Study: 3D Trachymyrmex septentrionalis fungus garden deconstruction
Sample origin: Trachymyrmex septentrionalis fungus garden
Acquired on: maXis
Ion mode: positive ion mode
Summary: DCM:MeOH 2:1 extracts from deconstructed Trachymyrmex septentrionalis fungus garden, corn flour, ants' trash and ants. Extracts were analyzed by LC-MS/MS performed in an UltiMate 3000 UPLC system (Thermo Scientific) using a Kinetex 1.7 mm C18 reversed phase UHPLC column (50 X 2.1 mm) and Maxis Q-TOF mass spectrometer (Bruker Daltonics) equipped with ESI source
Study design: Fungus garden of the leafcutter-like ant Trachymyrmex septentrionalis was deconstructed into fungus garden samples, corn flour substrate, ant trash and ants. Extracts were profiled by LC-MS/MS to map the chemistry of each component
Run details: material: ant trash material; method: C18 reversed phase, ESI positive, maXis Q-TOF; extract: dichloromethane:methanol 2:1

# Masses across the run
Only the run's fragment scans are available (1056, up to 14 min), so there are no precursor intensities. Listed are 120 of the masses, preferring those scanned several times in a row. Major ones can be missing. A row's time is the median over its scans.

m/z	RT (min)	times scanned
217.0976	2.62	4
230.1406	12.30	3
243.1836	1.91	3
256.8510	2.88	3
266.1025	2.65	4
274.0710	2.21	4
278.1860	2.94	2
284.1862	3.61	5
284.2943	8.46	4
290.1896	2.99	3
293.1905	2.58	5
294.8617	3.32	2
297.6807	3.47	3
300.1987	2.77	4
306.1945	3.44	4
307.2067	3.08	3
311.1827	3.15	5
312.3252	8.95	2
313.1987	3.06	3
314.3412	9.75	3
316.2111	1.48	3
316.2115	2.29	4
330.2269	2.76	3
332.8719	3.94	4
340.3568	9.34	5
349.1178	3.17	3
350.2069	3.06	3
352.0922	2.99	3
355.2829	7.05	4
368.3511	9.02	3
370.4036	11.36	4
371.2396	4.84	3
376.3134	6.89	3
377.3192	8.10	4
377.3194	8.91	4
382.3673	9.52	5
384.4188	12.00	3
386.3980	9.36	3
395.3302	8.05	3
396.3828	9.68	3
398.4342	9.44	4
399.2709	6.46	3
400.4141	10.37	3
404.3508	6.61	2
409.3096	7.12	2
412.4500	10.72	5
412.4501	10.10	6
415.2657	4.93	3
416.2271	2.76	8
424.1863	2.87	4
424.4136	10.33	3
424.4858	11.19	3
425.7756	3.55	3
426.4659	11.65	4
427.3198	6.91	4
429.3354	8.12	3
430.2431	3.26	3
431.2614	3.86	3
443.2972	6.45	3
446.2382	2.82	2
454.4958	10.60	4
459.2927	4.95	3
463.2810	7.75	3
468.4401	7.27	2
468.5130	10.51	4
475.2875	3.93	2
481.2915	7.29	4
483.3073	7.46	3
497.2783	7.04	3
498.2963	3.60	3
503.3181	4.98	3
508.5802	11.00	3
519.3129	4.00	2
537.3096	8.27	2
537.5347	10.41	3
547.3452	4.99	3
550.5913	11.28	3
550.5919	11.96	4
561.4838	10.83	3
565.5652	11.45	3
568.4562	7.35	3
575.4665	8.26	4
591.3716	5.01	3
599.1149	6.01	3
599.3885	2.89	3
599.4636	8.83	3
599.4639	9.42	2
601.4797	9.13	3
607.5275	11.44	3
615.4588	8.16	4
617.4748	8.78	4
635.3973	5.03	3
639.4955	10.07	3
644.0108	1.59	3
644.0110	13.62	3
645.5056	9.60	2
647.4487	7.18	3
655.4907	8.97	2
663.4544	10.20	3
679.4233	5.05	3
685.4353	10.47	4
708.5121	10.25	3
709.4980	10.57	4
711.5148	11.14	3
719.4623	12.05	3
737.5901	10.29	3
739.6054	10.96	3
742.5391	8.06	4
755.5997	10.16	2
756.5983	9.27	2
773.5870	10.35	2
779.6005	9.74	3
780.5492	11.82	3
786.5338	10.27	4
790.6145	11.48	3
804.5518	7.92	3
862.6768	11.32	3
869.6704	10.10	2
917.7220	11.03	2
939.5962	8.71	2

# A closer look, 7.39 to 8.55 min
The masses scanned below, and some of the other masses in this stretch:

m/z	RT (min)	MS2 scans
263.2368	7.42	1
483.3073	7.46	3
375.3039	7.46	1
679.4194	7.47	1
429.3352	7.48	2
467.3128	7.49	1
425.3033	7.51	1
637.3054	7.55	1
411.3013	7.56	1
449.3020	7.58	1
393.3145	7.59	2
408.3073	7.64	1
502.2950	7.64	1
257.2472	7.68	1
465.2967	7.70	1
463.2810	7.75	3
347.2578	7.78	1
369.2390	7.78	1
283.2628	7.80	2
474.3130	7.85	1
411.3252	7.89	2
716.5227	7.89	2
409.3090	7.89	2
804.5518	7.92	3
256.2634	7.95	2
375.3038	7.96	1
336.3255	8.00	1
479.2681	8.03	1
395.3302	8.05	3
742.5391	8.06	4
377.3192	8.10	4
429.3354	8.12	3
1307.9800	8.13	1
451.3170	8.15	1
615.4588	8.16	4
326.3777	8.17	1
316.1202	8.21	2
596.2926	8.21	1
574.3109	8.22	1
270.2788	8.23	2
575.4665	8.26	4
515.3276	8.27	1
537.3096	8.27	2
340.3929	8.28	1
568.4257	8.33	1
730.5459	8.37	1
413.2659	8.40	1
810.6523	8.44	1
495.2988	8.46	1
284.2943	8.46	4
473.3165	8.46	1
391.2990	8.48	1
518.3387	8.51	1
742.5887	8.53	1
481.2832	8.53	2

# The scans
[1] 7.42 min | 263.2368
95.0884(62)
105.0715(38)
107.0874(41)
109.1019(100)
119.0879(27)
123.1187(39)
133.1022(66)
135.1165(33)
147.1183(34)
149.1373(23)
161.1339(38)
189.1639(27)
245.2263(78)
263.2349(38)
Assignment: Composition C18H31O+; not identified further. Estimated probability 1.00.
Fragment ions:
- 263.2349 precursor
- 245.2263 C18H29+ loss of H2O
- 189.1639 C14H21+ loss of C4H10O
- 161.1339 C12H17+
- 147.1183 C11H15+
- 135.1165 C10H15+
- 133.1022 C10H13+
- 109.1019 C8H13+

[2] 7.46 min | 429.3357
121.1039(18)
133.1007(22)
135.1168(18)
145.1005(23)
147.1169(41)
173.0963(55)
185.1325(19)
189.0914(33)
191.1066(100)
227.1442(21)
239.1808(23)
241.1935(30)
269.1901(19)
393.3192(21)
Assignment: C28H45O3+; most likely C28H44O3 as [M+H]+. No structure assigned. Estimated probability 0.87.
Fragment ions:
- 269.1901 C19H25O+
- 239.1808 C18H23+
- 227.1442 C16H19O+
- 191.1066 C12H15O2+
- 189.0914 C12H13O2+
- 185.1325 C14H17+
- 173.0963 C12H13O+
- 147.1169 C11H15+
- 145.1005 C11H13+
- 135.1168 C10H15+
- 133.1007 C10H13+

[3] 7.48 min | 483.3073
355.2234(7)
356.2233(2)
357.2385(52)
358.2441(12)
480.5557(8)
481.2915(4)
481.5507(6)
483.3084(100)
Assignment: Ion formula probably C28H44NaO5+. This scan alone may not settle the call.

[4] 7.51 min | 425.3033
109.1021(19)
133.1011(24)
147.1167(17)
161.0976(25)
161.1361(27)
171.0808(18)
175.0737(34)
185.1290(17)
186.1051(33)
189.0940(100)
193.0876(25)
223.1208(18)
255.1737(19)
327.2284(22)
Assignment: Ion formula probably C28H41O3+. This scan alone may not settle the call.

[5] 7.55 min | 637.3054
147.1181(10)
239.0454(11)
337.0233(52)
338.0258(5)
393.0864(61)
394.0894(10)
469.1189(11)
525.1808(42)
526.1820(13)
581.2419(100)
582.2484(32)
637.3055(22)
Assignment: Ion formula probably C33H51O8P2+. Estimated probability 0.58.
Fragment ions:
- 637.3055 precursor
- 582.2484 C29H44O8P2+•
- 581.2419 C29H43O8P2+ loss of C4H8
- 525.1808 C25H35O8P2+
- 469.1189 C21H27O8P2+
- 393.0864 C15H23O8P2+
- 239.0454 C4H17O7P2+
- 147.1181 C11H15+
Possible structures for C33H50O8P2 [M+H]+ (probability):
- CC(C)(C)c1ccc(OP2(=O)OCC3(CO2)COP(=O)(Oc2ccc(C(C)(C)C)cc2C(C)(C)C)OC3)c(C(C)(C)C)c1, p=0.47
- none of these, p=0.53

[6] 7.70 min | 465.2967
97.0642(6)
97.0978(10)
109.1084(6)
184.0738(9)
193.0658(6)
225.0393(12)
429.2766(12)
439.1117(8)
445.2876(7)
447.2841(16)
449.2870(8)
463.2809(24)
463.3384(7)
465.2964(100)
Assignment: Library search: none. Ranked ion formulas (unconfirmed): C25H41N2O6+, score 0.26. Neutral losses: 2 H2O to 429.2766.

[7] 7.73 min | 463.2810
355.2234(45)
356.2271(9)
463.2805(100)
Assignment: C28H40NaO4+; most likely C28H40O4 as [M+Na]+. No structure assigned. Estimated probability 0.76.
Fragment ions:
- 463.2805 precursor
- 355.2234 C21H32NaO3+
Possible structures for C28H40O4 [M+Na]+ (probability):
- Jiangxienone, CC(C)C(C)C=CC(C)C1CCC2C(=CC(=O)OC3(C)CCC=CC3=O)C(=O)CCC21C, p=0.48
- none of these, p=0.52

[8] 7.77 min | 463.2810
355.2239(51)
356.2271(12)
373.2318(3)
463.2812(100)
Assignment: [M+Na]+ of C28H40O4; best candidate, uncertain: Jiangxienone, CC(C)C(C)C=CC(C)C1CCC2C(=CC(=O)OC3(C)CCC=CC3=O)C(=O)CCC21C. This scan alone may not settle the call. Estimated probability 0.56.
Fragment ions:
- 463.2812 precursor
- 355.2239 C21H32NaO3+
Possible structures for C28H40O4 [M+Na]+ (probability):
- Jiangxienone, CC(C)C(C)C=CC(C)C1CCC2C(=CC(=O)OC3(C)CCC=CC3=O)C(=O)CCC21C, p=0.56
- none of these, p=0.44

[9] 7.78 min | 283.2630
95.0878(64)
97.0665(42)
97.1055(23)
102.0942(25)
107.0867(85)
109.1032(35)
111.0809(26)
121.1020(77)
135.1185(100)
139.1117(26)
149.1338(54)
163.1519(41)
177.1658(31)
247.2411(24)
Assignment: Composition C18H35O2+; not identified further. Much of the strong signal is not assigned to this ion.

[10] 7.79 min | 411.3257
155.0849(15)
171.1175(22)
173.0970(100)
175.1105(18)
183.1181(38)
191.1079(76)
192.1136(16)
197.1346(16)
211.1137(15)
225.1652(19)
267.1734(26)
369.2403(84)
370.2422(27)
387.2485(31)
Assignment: C28H43O2+; most likely C28H42O2 as [M+H]+. No structure assigned. This scan alone may not settle the call. Estimated probability 0.76.
Fragment ions:
- 267.1734 C19H23O+
- 225.1652 C17H21+
- 211.1137 C15H15O+
- 191.1079 C12H15O2+
- 183.1181 C14H15+
- 173.0970 C12H13O+
- 171.1175 C13H15+
- 155.0849 C12H11+
Possible structures (probability):
- CC(C)C(C)C=CC(C)C1CCC2C3=C(CCC21C)C1(C)CCC(O)CC1=CC3=O as [M+H]+, p=0.15
- cyathisterone, CC(C)C(C)C=CC(C)C1CCC2C3=CC(=O)C4CC(=O)CCC4(C)C3CCC21C as [M+H]+, p=0.09
- Ergosterol peroxide, CC(C)C(C)C=CC(C)C1CCC2C1(C)CCC1C23C=CC2(CC(O)CCC12C)OO3 as [M+H-H2O]+, p=0.07
- CC(C)C(C)C=CC(C)C1CCC2C3=CC(=O)C4(O)CC=CCC4(C)C3CCC21C as [M+H]+, p=0.05
- none of these, p=0.64

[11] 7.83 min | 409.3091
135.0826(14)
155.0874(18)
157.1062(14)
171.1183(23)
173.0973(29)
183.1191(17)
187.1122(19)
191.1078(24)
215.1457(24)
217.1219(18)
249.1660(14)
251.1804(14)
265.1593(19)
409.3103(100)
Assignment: Ion formula probably C28H41O2+. Estimated probability 0.61.
Fragment ions:
- 409.3103 precursor
- 265.1593 C19H21O+
- 251.1804 C19H23+
- 249.1660 C19H21+
- 217.1219 C14H17O2+
- 191.1078 C12H15O2+
- 187.1122 C13H15O+
- 173.0973 C12H13O+
- 171.1183 C13H15+
Possible structures for C28H40O2 [M+H]+ (probability):
- Ganodermaside B, CC(C)C(C)C=CC(C)C1CC(O)C2=C3C=CC4=CC(=O)CCC4(C)C3CCC21C, p=0.15
- 25-hydroxyergosta-4,6,8(14),22-tetraen-3-one, CC(C=CC(C)C(C)(C)O)C1CCC2=C3C=CC4=CC(=O)CCC4(C)C3CCC21C, p=0.05
- none of these, p=0.80

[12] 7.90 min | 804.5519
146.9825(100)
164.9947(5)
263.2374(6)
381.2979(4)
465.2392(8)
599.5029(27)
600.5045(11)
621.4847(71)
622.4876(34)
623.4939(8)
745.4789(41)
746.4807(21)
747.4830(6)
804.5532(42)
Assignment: A weak lead: PC 36:4, C44H80NO8P, [M+Na]+. Estimated probability 0.59.
Fragment ions:
- 804.5532 precursor
- 745.4789 C41H71NaO8P+ loss of C3H9N
- 381.2979 C21H42NaO4+
- 263.2374 C18H31O+
- 146.9825 C2H5NaO4P+

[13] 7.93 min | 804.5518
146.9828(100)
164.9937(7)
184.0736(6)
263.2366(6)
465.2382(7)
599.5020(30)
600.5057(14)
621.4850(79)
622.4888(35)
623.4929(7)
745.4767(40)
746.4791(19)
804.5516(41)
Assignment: A weak lead: PC 36:4, C44H80NO8P, [M+Na]+. Estimated probability 0.59.
Fragment ions:
- 804.5516 precursor
- 745.4767 C41H71NaO8P+ loss of C3H9N
- 164.9937 C2H7NaO5P+
- 146.9828 C2H5NaO4P+

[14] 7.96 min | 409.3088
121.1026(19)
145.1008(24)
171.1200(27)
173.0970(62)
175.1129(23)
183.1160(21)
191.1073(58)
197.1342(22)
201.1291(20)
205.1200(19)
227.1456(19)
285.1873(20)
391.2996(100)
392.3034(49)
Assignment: Composition C28H41O2+; not identified further. Estimated probability 0.92.
Fragment ions:
- 391.2996 C28H39O+ loss of H2O
- 285.1873 C19H25O2+
- 201.1291 C14H17O+
- 197.1342 C15H17+
- 191.1073 C12H15O2+
- 183.1160 C14H15+
- 175.1129 C12H15O+
- 173.0970 C12H13O+
- 145.1008 C11H13+
- 121.1026 C9H13+

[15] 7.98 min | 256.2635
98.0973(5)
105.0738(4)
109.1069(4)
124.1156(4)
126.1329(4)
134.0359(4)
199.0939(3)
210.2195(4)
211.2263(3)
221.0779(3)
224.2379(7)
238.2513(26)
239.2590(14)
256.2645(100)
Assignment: Ion formula probably C16H34NO+. This scan alone may not settle the call.

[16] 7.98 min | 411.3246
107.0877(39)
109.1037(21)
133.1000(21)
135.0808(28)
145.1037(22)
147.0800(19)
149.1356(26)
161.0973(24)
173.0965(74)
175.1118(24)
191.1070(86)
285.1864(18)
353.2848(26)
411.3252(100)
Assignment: Composition C28H43O2+; not identified further. Estimated probability 1.00. Likely class: Steroids and steroid derivatives.
Fragment ions:
- 411.3252 precursor
- 353.2848 C25H37O+ loss of C3H6O
- 285.1864 C19H25O2+
- 191.1070 C12H15O2+
- 175.1118 C12H15O+
- 173.0965 C12H13O+
- 161.0973 C11H13O+
- 147.0800 C10H11O+
- 135.0808 C9H11O+
Possible structures (probability):
- C=C(C=CC(C)C1CCC2C3C(=O)C=C4CC(O)CCC4(C)C3CCC12C)C(C)C as [M+H]+ (in silico), p=0.06
- Ergosterol peroxide, CC(C)C(C)C=CC(C)C1CCC2C1(C)CCC1C23C=CC2(CC(O)CCC12C)OO3 as [M+H-H2O]+, p=0.05
- none of these, p=0.89

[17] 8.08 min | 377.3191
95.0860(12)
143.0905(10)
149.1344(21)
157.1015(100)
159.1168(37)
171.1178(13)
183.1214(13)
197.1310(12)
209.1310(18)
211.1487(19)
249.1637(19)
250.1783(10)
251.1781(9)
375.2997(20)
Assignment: Ion formula probably C28H41+. This scan alone may not settle the call. Estimated probability 0.80.
Fragment ions:
- 249.1637 C19H21+
- 211.1487 C16H19+
- 171.1178 C13H15+
- 159.1168 C12H15+
- 157.1015 C12H13+
- 95.0860 C7H11+

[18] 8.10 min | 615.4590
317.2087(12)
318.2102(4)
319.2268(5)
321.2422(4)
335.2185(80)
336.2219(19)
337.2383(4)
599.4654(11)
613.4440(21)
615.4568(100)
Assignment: Ion formula probably C36H64NaO6+. Estimated probability 0.56.
Fragment ions:
- 615.4568 precursor
- 337.2383 C20H33O4+
- 335.2185 C18H32NaO4+
- 317.2087 C18H30NaO3+

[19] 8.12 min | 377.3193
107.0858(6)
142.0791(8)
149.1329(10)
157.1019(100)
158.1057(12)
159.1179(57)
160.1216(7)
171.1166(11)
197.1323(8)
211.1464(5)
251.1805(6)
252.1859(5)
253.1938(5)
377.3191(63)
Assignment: Ion formula probably C28H41+. Estimated probability 0.75.
Fragment ions:
- 377.3191 precursor
- 251.1805 C19H23+
- 197.1323 C15H17+
- 171.1166 C13H15+
- 159.1179 C12H15+
- 157.1019 C12H13+
- 149.1329 C11H17+
- 107.0858 C8H11+

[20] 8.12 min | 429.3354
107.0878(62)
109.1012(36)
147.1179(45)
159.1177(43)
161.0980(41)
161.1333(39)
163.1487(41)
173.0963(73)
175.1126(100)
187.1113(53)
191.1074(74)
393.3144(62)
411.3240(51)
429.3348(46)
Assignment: C28H45O3+; most likely C28H44O3 as [M+H]+. No structure assigned. Estimated probability 0.77.
Fragment ions:
- 429.3348 precursor
- 411.3240 C28H43O2+ loss of H2O
- 393.3144 C28H41O+ loss of 2 H2O
- 191.1074 C12H15O2+
- 187.1113 C13H15O+
- 175.1126 C12H15O+
- 173.0963 C12H13O+
- 163.1487 C12H19+
- 161.1333 C12H17+
- 159.1177 C12H15+
- 147.1179 C11H15+
- 109.1012 C8H13+
Possible structures for C28H44O3 [M+H]+ (probability):
- Ergosterol peroxide, CC(C)C(C)C=CC(C)C1CCC2C1(C)CCC1C23C=CC2(CC(O)CCC12C)OO3, p=0.30
- CC(C)CC=CC(C)C1CCC2C1(C)CCC1C23C=CC2(CC(C)(O)CCC12C)OO3, p=0.09
- CC(C)C(C)C=CC(C)C1CCC2(C)C1CCC1C3(C)CCC(O)CC34C=CC12OO4, p=0.04
- none of these, p=0.57

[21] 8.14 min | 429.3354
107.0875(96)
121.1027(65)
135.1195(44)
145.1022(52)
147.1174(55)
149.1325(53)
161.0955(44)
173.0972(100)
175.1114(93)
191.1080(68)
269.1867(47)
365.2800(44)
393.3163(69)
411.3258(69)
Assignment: C28H45O3+; most likely C28H44O3 as [M+H]+. No structure assigned. Estimated probability 0.76. Likely class: Steroids and steroid derivatives.
Fragment ions:
- 411.3258 C28H43O2+ loss of H2O
- 393.3163 C28H41O+ loss of 2 H2O
- 191.1080 C12H15O2+
- 175.1114 C12H15O+
- 173.0972 C12H13O+
- 161.0955 C11H13O+
- 149.1325 C11H17+
- 147.1174 C11H15+
- 145.1022 C11H13+
Possible structures for C28H44O3 [M+H]+ (probability):
- Ergosterol peroxide, CC(C)C(C)C=CC(C)C1CCC2C1(C)CCC1C23C=CC2(CC(O)CCC12C)OO3, p=0.30
- CC(C)CC=CC(C)C1CCC2C1(C)CCC1C23C=CC2(CC(C)(O)CCC12C)OO3, p=0.09
- CC(C)C(C)C=CC(C)C1CCC2(C)C1CCC1C3(C)CCC(O)CC34C=CC12OO4, p=0.04
- none of these, p=0.57

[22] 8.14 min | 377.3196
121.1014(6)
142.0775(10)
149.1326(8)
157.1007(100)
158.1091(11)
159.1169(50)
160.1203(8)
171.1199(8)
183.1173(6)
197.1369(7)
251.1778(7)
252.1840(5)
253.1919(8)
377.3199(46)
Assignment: Ion formula probably C28H41+. Estimated probability 0.75.
Fragment ions:
- 377.3199 precursor
- 183.1173 C14H15+
- 159.1169 C12H15+
- 158.1091 C12H14+•
- 157.1007 C12H13+
- 149.1326 C11H17+
- 142.0775 C11H10+•
- 121.1014 C9H13+

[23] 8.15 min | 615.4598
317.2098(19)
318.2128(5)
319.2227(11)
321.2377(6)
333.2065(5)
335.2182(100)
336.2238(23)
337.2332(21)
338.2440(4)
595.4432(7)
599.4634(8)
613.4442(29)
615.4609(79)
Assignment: Ion formula probably C36H64NaO6+. Estimated probability 0.56.
Fragment ions:
- 615.4609 precursor
- 335.2182 C18H32NaO4+

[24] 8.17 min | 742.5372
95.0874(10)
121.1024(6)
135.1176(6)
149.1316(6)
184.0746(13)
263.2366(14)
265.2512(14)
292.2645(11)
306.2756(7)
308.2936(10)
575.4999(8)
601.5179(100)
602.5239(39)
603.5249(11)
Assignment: Composition C41H77NO8P+; not identified further. Estimated probability 1.00.
Fragment ions:
- 601.5179 C39H69O4+
- 308.2936 C20H38NO+
- 292.2645 C19H34NO+
- 263.2366 C18H31O+
- 184.0746 C5H15NO4P+
- 135.1176 C10H15+
- 121.1024 C9H13+

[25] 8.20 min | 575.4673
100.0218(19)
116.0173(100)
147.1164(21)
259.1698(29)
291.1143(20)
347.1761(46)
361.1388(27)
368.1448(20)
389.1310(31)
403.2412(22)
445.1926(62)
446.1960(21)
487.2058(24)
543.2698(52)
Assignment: Ion formula probably C36H63O5+. This scan alone may not settle the call. Much of the strong signal is not assigned to this ion.

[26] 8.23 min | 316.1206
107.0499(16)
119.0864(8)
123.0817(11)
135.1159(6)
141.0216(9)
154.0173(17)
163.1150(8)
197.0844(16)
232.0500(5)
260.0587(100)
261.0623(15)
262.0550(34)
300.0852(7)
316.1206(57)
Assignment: Likely Bumetrizole, Cc1cc(-n2nc3ccc(Cl)cc3n2)c(O)c(C(C)(C)C)c1 (C17H18ClN3O, [M+H]+). Estimated probability 0.88. Likely class: Azoles.
Fragment ions:
- 316.1206 precursor
- 260.0587 C13H11ClN3O+ loss of C4H8
- 197.0844 C10H14ClN2+
- 154.0173 C6H5ClN3+
- 141.0216 C6H6ClN2+
- 123.0817 C8H11O+
- 119.0864 C9H11+
- 107.0499 C7H7O+
Possible structures for C17H18ClN3O [M+H]+ (probability):
- Bumetrizole, Cc1cc(-n2nc3ccc(Cl)cc3n2)c(O)c(C(C)(C)C)c1, p=0.88
- none of these, p=0.12

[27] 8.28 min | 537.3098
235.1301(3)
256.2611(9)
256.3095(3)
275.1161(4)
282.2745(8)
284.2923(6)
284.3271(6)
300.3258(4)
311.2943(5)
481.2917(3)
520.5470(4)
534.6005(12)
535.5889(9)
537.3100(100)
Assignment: Ion formula probably C31H47NaO4P+. Another ion of the same compound would help confirm this.

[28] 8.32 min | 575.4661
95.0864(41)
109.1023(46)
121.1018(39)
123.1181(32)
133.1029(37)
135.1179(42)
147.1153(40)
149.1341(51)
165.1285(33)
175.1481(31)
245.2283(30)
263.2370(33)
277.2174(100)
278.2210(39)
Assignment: Ion formula probably C36H63O5+. This scan alone may not settle the call. Estimated probability 0.76.
Fragment ions:
- 277.2174 C18H29O2+
- 263.2370 C18H31O+
- 245.2283 C18H29+
- 175.1481 C13H19+
- 165.1285 C11H17O+
- 135.1179 C10H15+
- 123.1181 C9H15+
- 121.1018 C9H13+
- 109.1023 C8H13+
- 95.0864 C7H11+

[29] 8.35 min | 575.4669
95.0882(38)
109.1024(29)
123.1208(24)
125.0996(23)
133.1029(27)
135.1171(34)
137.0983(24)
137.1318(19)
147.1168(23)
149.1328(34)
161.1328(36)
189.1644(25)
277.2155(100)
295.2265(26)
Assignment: Ion formula probably C36H63O5+. This scan alone may not settle the call. Estimated probability 0.71.
Fragment ions:
- 295.2265 C18H31O3+
- 277.2155 C18H29O2+
- 189.1644 C14H21+
- 161.1328 C12H17+
- 149.1328 C11H17+
- 147.1168 C11H15+
- 137.1318 C10H17+
- 135.1171 C10H15+
- 109.1024 C8H13+

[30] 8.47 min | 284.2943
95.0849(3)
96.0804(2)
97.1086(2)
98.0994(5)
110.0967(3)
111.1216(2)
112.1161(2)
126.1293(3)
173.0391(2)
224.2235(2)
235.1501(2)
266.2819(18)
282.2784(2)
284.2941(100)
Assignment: C18H38NO+; most likely C18H37NO as [M+H]+. No structure assigned.

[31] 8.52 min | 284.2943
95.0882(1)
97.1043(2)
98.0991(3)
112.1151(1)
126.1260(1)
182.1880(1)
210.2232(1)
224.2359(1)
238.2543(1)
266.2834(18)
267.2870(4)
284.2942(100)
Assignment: C18H38NO+; most likely C18H37NO as [M+H]+. No structure assigned. Estimated probability 0.98.
Fragment ions:
- 284.2942 precursor
- 266.2834 C18H36N+ loss of H2O
- 238.2543 C16H32N+ loss of C2H6O
- 210.2232 C14H28N+ loss of C4H10O
Possible structures for C18H37NO [M+H]+ (probability):
- N-octadecylidenehydroxylamine, CCCCCCCCCCCCCCCCCC=NO, p=0.32
- N-octadecan-2-ylidenehydroxylamine, CCCCCCCCCCCCCCCCC(C)=NO, p=0.13
- none of these, p=0.55

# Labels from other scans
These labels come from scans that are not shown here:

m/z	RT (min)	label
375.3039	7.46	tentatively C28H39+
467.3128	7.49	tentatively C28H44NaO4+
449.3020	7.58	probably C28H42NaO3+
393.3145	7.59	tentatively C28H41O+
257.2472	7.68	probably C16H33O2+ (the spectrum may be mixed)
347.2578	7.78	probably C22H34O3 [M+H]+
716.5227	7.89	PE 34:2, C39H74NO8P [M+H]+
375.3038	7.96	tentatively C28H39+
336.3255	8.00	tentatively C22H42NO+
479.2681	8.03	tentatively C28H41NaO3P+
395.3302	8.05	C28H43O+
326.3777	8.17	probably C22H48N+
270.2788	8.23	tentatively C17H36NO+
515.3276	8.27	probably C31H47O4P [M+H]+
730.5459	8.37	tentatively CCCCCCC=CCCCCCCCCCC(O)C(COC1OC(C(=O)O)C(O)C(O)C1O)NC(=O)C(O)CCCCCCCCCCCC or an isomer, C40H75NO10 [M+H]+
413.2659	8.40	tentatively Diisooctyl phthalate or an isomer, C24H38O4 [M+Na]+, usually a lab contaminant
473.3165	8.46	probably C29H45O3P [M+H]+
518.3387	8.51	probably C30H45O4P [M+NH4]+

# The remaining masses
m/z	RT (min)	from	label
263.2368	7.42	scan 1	C18H31O+
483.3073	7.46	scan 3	tentatively C28H44NaO5+
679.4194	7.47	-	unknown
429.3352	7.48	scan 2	probably C28H44O3 [M+H]+
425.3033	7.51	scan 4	tentatively C28H41O3+
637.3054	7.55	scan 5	tentatively C33H51O8P2+
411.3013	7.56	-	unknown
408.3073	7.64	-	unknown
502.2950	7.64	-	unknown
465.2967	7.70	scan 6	unknown
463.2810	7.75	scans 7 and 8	tentatively Jiangxienone, C28H40O4 [M+Na]+
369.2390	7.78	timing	probably [M+Na]+ of the molecule that gives 347.2578 (C22H34O3)
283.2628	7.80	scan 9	probably C18H35O2+ (the spectrum may be mixed)
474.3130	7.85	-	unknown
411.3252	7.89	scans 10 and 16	probably C28H42O2 [M+H]+
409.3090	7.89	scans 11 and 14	tentatively C28H41O2+
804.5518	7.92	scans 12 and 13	tentatively PC 36:4, C44H80NO8P [M+Na]+
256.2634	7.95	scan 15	tentatively C16H34NO+
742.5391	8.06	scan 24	C41H77NO8P+
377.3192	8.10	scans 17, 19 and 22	tentatively C28H41+
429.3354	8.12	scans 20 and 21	probably C28H44O3 [M+H]+
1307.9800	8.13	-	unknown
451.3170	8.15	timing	probably [M+Na]+ of the molecule that gives 429.3354 (C28H44O3)
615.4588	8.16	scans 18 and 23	tentatively C36H64NaO6+
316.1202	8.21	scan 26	likely Bumetrizole, C17H18ClN3O [M+H]+, usually a lab contaminant
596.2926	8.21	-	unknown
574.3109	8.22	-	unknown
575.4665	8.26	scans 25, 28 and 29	tentatively C36H63O5+ (the spectrum may be mixed)
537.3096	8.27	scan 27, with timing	probably [M+Na]+ of the molecule that gives 515.3276 (C31H47O4P)
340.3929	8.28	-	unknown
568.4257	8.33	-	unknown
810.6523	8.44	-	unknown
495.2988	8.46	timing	probably [M+Na]+ of the molecule that gives 473.3165 (C29H45O3P)
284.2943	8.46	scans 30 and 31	probably C18H37NO [M+H]+
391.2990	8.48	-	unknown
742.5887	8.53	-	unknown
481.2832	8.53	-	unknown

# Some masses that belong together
- At 7.78 min, 2 masses probably come from one molecule, C22H34O3: 347.2578 [M+H]+ and 369.2390 [M+Na]+.
- At 8.12 min, 2 masses probably come from one molecule, C28H44O3: 429.3354 [M+H]+ and 451.3170 [M+Na]+.
- At 8.27 min, 2 masses probably come from one molecule, C31H47O4P: 515.3276 [M+H]+ and 537.3096 [M+Na]+.
- At 8.46 min, 2 masses probably come from one molecule, C29H45O3P: 473.3165 [M+H]+ and 495.2988 [M+Na]+.